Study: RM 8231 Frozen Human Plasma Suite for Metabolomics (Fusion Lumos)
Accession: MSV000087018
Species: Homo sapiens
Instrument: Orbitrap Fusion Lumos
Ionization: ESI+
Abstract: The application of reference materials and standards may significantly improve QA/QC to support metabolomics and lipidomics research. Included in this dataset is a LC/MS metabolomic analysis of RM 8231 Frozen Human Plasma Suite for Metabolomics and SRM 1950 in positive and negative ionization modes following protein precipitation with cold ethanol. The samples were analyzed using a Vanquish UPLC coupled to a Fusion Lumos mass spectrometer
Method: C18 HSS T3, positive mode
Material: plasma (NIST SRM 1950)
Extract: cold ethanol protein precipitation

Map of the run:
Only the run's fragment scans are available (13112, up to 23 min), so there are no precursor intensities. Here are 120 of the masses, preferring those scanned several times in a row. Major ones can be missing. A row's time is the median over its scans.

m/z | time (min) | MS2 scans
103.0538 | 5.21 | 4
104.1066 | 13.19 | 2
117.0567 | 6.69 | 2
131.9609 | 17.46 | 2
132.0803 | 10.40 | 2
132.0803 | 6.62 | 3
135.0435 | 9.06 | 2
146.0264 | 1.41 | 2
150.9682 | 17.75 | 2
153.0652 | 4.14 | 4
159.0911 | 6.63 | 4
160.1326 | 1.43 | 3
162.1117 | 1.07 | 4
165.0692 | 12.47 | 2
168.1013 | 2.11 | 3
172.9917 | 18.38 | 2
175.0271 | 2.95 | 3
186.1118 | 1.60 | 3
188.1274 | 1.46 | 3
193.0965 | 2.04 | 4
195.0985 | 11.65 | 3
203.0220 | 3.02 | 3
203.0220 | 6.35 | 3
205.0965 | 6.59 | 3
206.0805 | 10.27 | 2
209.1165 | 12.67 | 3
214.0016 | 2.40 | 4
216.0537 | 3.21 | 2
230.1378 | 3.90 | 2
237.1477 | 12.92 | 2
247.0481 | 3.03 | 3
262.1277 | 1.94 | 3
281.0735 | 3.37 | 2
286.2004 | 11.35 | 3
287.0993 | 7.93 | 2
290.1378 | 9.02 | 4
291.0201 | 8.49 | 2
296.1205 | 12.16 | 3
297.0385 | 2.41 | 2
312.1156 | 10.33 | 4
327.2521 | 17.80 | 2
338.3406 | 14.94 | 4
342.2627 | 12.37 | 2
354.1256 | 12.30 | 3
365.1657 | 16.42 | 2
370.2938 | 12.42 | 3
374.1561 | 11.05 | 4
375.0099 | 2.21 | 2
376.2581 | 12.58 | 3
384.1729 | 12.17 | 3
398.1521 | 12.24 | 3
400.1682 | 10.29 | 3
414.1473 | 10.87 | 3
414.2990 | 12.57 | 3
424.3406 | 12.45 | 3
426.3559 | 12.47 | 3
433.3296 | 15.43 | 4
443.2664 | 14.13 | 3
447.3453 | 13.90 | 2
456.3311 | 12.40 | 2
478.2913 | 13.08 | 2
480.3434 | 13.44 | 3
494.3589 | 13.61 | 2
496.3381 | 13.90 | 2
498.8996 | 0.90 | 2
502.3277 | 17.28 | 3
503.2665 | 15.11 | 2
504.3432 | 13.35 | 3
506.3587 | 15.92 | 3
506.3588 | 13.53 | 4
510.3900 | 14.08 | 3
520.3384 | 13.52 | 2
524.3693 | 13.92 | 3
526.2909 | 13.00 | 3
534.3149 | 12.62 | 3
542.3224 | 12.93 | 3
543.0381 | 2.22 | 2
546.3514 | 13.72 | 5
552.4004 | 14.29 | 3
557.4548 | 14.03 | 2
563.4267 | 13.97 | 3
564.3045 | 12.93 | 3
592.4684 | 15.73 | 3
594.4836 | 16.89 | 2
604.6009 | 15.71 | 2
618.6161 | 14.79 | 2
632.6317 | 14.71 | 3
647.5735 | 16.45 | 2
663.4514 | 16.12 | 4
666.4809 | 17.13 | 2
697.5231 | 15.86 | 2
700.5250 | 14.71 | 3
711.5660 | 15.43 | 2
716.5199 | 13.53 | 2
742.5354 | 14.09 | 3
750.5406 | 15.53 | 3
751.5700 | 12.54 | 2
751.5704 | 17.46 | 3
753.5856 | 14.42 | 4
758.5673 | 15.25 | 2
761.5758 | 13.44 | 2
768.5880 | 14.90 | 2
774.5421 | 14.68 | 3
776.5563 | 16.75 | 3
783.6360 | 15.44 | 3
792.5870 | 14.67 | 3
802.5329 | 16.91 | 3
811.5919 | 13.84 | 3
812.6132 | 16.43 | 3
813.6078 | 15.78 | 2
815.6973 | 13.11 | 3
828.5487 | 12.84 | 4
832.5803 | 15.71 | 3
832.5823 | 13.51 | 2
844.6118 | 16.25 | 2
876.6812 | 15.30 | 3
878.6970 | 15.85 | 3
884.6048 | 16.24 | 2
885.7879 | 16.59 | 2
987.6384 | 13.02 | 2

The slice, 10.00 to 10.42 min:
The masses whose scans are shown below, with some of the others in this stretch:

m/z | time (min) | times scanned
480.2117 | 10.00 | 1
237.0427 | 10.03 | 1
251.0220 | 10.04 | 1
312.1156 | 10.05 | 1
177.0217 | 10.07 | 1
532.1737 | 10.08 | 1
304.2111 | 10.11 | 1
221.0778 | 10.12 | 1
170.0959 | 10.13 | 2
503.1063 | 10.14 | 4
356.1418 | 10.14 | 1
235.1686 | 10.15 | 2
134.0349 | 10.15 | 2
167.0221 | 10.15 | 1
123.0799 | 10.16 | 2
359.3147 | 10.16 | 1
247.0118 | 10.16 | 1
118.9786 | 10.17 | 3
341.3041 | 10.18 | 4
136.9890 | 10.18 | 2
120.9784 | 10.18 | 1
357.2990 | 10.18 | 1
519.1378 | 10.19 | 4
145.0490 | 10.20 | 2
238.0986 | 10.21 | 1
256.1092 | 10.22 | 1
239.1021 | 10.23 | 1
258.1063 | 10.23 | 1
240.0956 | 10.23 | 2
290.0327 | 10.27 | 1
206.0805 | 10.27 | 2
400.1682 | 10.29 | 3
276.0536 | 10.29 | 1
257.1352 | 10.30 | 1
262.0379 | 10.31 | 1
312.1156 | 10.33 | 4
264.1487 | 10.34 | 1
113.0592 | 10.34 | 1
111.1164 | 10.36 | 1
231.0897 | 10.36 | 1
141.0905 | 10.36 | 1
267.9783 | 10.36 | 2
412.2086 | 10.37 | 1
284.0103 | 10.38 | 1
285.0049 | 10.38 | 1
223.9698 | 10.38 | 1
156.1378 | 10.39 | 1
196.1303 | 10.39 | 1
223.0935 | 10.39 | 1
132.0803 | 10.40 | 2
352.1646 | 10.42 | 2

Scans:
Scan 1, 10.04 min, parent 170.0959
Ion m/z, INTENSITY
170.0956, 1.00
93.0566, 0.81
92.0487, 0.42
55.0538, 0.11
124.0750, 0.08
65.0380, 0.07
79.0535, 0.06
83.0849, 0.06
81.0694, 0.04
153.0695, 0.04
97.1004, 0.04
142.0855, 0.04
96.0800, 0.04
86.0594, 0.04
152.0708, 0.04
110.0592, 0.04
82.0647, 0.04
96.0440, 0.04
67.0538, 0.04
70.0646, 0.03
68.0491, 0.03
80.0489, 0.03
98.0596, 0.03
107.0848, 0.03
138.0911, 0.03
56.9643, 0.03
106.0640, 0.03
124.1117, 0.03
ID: Precursor loses C6H6 to 92.0487. Composition C12H12N+; not identified further. This scan alone may not settle the call. Confidence 0.98.

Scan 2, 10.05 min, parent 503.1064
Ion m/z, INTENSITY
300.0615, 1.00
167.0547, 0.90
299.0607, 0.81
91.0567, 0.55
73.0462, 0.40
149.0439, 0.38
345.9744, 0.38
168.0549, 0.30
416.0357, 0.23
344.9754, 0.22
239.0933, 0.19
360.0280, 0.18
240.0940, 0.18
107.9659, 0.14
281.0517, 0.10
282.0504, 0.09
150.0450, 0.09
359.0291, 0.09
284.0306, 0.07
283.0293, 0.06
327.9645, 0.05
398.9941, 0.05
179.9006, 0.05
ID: Likely siloxane background ion. Confidence 0.95.

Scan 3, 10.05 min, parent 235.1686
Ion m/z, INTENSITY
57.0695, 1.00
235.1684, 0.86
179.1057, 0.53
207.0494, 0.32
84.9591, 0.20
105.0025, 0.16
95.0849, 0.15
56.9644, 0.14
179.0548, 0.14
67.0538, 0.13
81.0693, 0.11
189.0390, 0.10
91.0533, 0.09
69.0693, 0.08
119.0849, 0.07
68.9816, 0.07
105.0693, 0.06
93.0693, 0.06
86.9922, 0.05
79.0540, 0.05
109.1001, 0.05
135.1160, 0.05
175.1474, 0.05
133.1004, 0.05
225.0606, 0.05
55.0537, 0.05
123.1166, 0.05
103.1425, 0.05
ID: Precursor loses C4H8 to 179.1057. [M+H]+ of C15H22O2; a weak lead is 3,5-Ditert-butyl-4-hydroxybenzaldehyde, CC(C)(C)c1cc(C=O)cc(C(C)(C)C)c1O or something close to it. Confidence 0.51.
Chance of each structure for C15H22O2 [M+H]+:
3,5-Ditert-butyl-4-hydroxybenzaldehyde, CC(C)(C)c1cc(C=O)cc(C(C)(C)C)c1O (35%)
3,5-Di-tert-butylsalicylaldehyde, CC(C)(C)c1cc(C=O)c(O)c(C(C)(C)C)c1 (12%)
none of these (53%)

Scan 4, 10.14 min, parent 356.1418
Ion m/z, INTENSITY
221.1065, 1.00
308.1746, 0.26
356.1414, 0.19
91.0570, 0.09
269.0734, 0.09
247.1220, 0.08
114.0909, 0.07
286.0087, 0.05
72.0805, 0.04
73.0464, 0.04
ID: C19H22N3O2S+; most likely C19H21N3O2S as [M+H]+. No structure assigned. Confidence 0.97. Class: Benzothiazepines.
Chance of each structure for C19H21N3O2S [M+H]+:
O=S1c2ccccc2N=C(N2CCN(CCO)CC2)c2ccccc21 (in silico) (22%)
none of these (78%)

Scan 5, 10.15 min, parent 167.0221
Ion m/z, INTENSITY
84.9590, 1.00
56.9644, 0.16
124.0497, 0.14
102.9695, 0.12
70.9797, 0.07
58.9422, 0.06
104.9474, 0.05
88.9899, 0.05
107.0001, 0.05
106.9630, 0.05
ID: Likely inorganic or metal-containing ion. Confidence 0.80.

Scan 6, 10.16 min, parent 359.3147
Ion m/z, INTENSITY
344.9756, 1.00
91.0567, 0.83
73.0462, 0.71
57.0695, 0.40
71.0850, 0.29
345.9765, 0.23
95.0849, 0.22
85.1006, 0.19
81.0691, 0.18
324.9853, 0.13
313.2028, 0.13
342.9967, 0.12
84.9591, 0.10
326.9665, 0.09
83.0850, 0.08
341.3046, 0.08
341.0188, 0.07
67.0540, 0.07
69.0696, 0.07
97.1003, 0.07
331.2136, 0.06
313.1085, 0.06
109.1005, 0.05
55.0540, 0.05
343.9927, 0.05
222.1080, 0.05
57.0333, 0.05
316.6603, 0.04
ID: Composition C21H43O4+; not identified further. Much of the strong signal is not assigned to this ion.

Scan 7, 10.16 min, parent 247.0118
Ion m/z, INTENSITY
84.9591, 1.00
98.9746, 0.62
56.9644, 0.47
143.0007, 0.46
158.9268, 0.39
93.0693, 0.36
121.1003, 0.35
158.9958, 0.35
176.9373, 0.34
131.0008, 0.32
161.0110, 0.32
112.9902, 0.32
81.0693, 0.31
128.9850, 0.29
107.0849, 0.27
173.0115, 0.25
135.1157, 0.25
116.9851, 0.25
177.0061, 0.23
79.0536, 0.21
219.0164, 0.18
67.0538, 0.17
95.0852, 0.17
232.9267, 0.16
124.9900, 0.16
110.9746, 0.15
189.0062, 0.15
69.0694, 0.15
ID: Probably not a sample metabolite as such: calcium adduct ion, CaC7H11O7+. Confidence 0.58.

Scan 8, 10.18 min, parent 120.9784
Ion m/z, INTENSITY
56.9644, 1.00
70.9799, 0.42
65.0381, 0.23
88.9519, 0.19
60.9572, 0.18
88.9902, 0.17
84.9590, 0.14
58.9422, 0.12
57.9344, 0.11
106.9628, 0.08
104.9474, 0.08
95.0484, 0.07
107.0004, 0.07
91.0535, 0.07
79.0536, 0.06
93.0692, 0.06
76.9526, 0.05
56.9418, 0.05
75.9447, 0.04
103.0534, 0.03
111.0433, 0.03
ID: Likely inorganic or metal-containing ion. This scan alone may not settle the call. Confidence 0.78.

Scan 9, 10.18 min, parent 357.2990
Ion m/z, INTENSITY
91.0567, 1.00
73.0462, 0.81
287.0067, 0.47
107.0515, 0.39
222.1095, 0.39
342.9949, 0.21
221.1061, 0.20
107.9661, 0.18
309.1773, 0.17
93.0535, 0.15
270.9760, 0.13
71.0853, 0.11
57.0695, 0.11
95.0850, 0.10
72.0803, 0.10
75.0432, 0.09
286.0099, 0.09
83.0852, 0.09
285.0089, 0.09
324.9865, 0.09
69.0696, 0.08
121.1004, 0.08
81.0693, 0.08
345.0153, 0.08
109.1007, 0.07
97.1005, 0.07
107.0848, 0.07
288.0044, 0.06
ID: Ion formula probably C21H41O4+. Much of the strong signal is not assigned to this ion.

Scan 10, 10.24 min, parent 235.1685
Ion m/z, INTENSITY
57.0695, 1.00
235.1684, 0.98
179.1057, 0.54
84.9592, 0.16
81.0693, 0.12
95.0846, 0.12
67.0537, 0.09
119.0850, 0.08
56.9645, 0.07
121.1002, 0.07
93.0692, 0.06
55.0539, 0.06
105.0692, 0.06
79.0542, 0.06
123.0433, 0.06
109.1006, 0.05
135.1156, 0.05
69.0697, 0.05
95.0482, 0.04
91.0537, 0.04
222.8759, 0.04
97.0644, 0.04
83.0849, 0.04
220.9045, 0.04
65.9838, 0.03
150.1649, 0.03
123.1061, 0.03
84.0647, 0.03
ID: Precursor loses C4H8 to 179.1057. [M+H]+ of C15H22O2; a weak lead is 3,5-Ditert-butyl-4-hydroxybenzaldehyde, CC(C)(C)c1cc(C=O)cc(C(C)(C)C)c1O or something close to it. Confidence 0.53.
Chance of each structure for C15H22O2 [M+H]+:
3,5-Ditert-butyl-4-hydroxybenzaldehyde, CC(C)(C)c1cc(C=O)cc(C(C)(C)C)c1O (36%)
3,5-Di-tert-butylsalicylaldehyde, CC(C)(C)c1cc(C=O)c(O)c(C(C)(C)C)c1 (12%)
none of these (52%)

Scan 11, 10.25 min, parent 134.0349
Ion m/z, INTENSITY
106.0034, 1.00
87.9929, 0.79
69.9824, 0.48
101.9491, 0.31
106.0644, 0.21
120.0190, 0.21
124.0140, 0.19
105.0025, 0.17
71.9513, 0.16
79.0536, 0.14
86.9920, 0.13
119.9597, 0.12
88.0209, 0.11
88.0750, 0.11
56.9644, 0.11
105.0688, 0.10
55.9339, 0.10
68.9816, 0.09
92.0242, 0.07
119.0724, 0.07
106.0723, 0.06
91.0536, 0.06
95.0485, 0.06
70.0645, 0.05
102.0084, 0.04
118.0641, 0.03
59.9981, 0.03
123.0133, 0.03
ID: Precursor loses C2H4 to 106.0034, C2H6O to 87.9929. Small ions: 95.0485 C6H7O+, 92.0242 C4H2N3+, 79.0536 C6H7+, 70.0645 C4H8N+.

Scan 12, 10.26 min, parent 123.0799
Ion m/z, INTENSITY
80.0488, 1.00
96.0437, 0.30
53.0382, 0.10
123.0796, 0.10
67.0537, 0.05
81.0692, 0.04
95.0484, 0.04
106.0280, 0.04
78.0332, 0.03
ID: Ion formula probably C8H11O+. Another ion of the same compound would help confirm this. Much of the strong signal is not assigned to this ion.

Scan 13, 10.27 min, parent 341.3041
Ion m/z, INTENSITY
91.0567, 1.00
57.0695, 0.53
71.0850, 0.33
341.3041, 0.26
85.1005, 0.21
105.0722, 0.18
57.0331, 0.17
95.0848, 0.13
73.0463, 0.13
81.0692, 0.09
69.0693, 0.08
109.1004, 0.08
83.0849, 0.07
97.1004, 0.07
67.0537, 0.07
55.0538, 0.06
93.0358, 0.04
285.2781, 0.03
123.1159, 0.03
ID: Composition C21H41O3+; not identified further. Confidence 1.00. Class: Glycerolipids.

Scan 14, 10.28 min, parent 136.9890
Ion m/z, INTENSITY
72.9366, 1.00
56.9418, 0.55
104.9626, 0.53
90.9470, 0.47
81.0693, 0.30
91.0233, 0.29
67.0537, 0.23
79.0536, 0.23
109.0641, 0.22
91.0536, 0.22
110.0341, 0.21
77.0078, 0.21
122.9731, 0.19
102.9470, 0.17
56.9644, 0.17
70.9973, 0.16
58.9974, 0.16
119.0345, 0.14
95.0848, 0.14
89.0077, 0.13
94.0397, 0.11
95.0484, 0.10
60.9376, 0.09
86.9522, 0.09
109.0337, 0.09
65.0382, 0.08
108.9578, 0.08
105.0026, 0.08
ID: Probably not a sample metabolite as such: iron adduct ion, FeC2H9O3+. Confidence 0.97.

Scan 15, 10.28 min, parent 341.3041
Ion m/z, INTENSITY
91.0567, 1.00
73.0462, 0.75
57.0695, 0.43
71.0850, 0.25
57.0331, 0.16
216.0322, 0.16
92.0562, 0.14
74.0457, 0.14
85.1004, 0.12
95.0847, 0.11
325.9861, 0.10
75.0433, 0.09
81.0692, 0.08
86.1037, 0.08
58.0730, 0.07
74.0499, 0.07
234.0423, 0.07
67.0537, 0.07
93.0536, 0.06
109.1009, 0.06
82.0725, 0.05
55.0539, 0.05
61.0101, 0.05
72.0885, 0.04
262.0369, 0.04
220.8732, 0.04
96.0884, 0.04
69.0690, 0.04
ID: Composition C21H41O3+; not identified further. This scan alone may not settle the call. Much of the strong signal is not assigned to this ion.

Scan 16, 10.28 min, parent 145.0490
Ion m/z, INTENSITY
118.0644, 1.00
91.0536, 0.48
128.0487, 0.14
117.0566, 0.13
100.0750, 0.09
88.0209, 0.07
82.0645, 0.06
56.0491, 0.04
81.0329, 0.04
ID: Ion formula probably C6H9O4+. This scan alone may not settle the call. Much of the strong signal is not assigned to this ion.

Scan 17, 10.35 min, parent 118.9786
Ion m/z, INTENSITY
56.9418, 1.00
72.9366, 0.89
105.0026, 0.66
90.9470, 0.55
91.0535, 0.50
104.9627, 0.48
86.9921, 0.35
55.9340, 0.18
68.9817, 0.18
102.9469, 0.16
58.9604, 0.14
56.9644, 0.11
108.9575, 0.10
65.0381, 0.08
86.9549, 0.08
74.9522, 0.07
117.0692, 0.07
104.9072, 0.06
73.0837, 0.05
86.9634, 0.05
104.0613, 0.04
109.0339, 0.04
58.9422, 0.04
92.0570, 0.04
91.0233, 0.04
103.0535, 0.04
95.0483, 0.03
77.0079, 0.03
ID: Probably not a sample metabolite as such: iron adduct ion, FeC2H7O2+. Confidence 0.97.

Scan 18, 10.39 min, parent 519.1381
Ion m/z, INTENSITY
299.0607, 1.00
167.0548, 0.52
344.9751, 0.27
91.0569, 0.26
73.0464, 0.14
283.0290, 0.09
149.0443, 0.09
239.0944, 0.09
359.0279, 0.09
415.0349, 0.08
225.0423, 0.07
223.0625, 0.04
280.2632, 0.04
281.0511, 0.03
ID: Likely siloxane background ion. Confidence 0.95.

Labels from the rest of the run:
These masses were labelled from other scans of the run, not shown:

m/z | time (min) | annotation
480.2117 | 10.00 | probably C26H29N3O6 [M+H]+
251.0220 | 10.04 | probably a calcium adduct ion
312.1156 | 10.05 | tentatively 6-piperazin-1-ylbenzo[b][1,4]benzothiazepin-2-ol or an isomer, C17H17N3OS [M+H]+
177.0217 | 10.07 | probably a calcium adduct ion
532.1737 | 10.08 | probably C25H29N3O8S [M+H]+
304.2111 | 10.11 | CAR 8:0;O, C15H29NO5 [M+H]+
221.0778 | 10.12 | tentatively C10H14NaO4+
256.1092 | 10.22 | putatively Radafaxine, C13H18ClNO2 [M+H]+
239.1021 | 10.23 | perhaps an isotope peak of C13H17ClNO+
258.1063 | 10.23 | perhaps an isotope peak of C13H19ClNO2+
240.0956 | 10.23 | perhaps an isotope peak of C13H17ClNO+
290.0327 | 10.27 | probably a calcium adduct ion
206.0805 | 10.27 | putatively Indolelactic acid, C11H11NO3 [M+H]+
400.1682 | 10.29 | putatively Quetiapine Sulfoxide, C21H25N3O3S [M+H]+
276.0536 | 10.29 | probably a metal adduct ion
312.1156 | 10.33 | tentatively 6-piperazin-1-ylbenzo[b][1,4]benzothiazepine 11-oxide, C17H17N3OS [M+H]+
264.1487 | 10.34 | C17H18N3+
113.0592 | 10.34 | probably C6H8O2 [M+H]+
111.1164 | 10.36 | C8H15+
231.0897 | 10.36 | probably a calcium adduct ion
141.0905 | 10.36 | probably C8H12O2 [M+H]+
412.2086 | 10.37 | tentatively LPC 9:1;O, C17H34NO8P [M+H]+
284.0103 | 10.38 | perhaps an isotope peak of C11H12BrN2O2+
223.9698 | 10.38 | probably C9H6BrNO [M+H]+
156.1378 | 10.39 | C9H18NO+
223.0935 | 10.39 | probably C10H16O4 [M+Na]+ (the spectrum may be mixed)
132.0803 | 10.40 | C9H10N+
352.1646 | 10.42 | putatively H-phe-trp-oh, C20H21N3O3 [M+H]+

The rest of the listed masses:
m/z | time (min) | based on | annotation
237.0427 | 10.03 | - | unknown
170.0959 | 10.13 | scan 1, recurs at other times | probably C12H12N+ (perhaps background, or a peak's tail)
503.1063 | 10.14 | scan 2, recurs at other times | probably a siloxane background ion (perhaps background, or a peak's tail)
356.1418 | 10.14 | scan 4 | probably C19H21N3O2S [M+H]+
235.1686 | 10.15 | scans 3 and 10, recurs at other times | tentatively 3,5-Ditert-butyl-4-hydroxybenzaldehyde or an isomer, C15H22O2 [M+H]+, usually a lab contaminant (perhaps background, or a peak's tail)
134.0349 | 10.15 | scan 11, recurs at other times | unknown (perhaps background, or a peak's tail)
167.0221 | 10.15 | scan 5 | probably an inorganic or metal-containing ion
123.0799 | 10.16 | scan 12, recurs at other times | tentatively C8H11O+ (the spectrum may be mixed) (perhaps background, or a peak's tail)
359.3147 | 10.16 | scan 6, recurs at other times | probably C21H43O4+ (the spectrum may be mixed) (perhaps background, or a peak's tail)
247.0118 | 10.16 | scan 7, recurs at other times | probably a calcium adduct ion (perhaps background, or a peak's tail)
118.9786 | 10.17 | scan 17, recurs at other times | probably an iron adduct ion (perhaps background, or a peak's tail)
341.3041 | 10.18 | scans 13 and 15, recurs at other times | C21H41O3+ (perhaps background, or a peak's tail)
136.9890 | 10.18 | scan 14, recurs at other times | probably an iron adduct ion (perhaps background, or a peak's tail)
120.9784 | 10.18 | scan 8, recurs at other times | probably an inorganic or metal-containing ion (perhaps background, or a peak's tail)
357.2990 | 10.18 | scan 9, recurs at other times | tentatively C21H41O4+ (the spectrum may be mixed) (perhaps background, or a peak's tail)
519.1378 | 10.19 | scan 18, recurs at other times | probably a siloxane background ion (perhaps background, or a peak's tail)
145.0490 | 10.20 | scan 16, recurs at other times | tentatively C6H9O4+ (the spectrum may be mixed) (perhaps background, or a peak's tail)
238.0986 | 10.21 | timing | probably [M+H-H2O]+ of the molecule that gives 256.1092 (putatively Radafaxine)
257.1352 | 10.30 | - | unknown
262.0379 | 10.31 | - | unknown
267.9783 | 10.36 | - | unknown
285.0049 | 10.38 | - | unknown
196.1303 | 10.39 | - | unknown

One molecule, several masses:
- At 10.22 min, 2 masses probably come from one molecule, putatively Radafaxine (C13H18ClNO2): 256.1092 [M+H]+ and 238.0986 [M+H-H2O]+.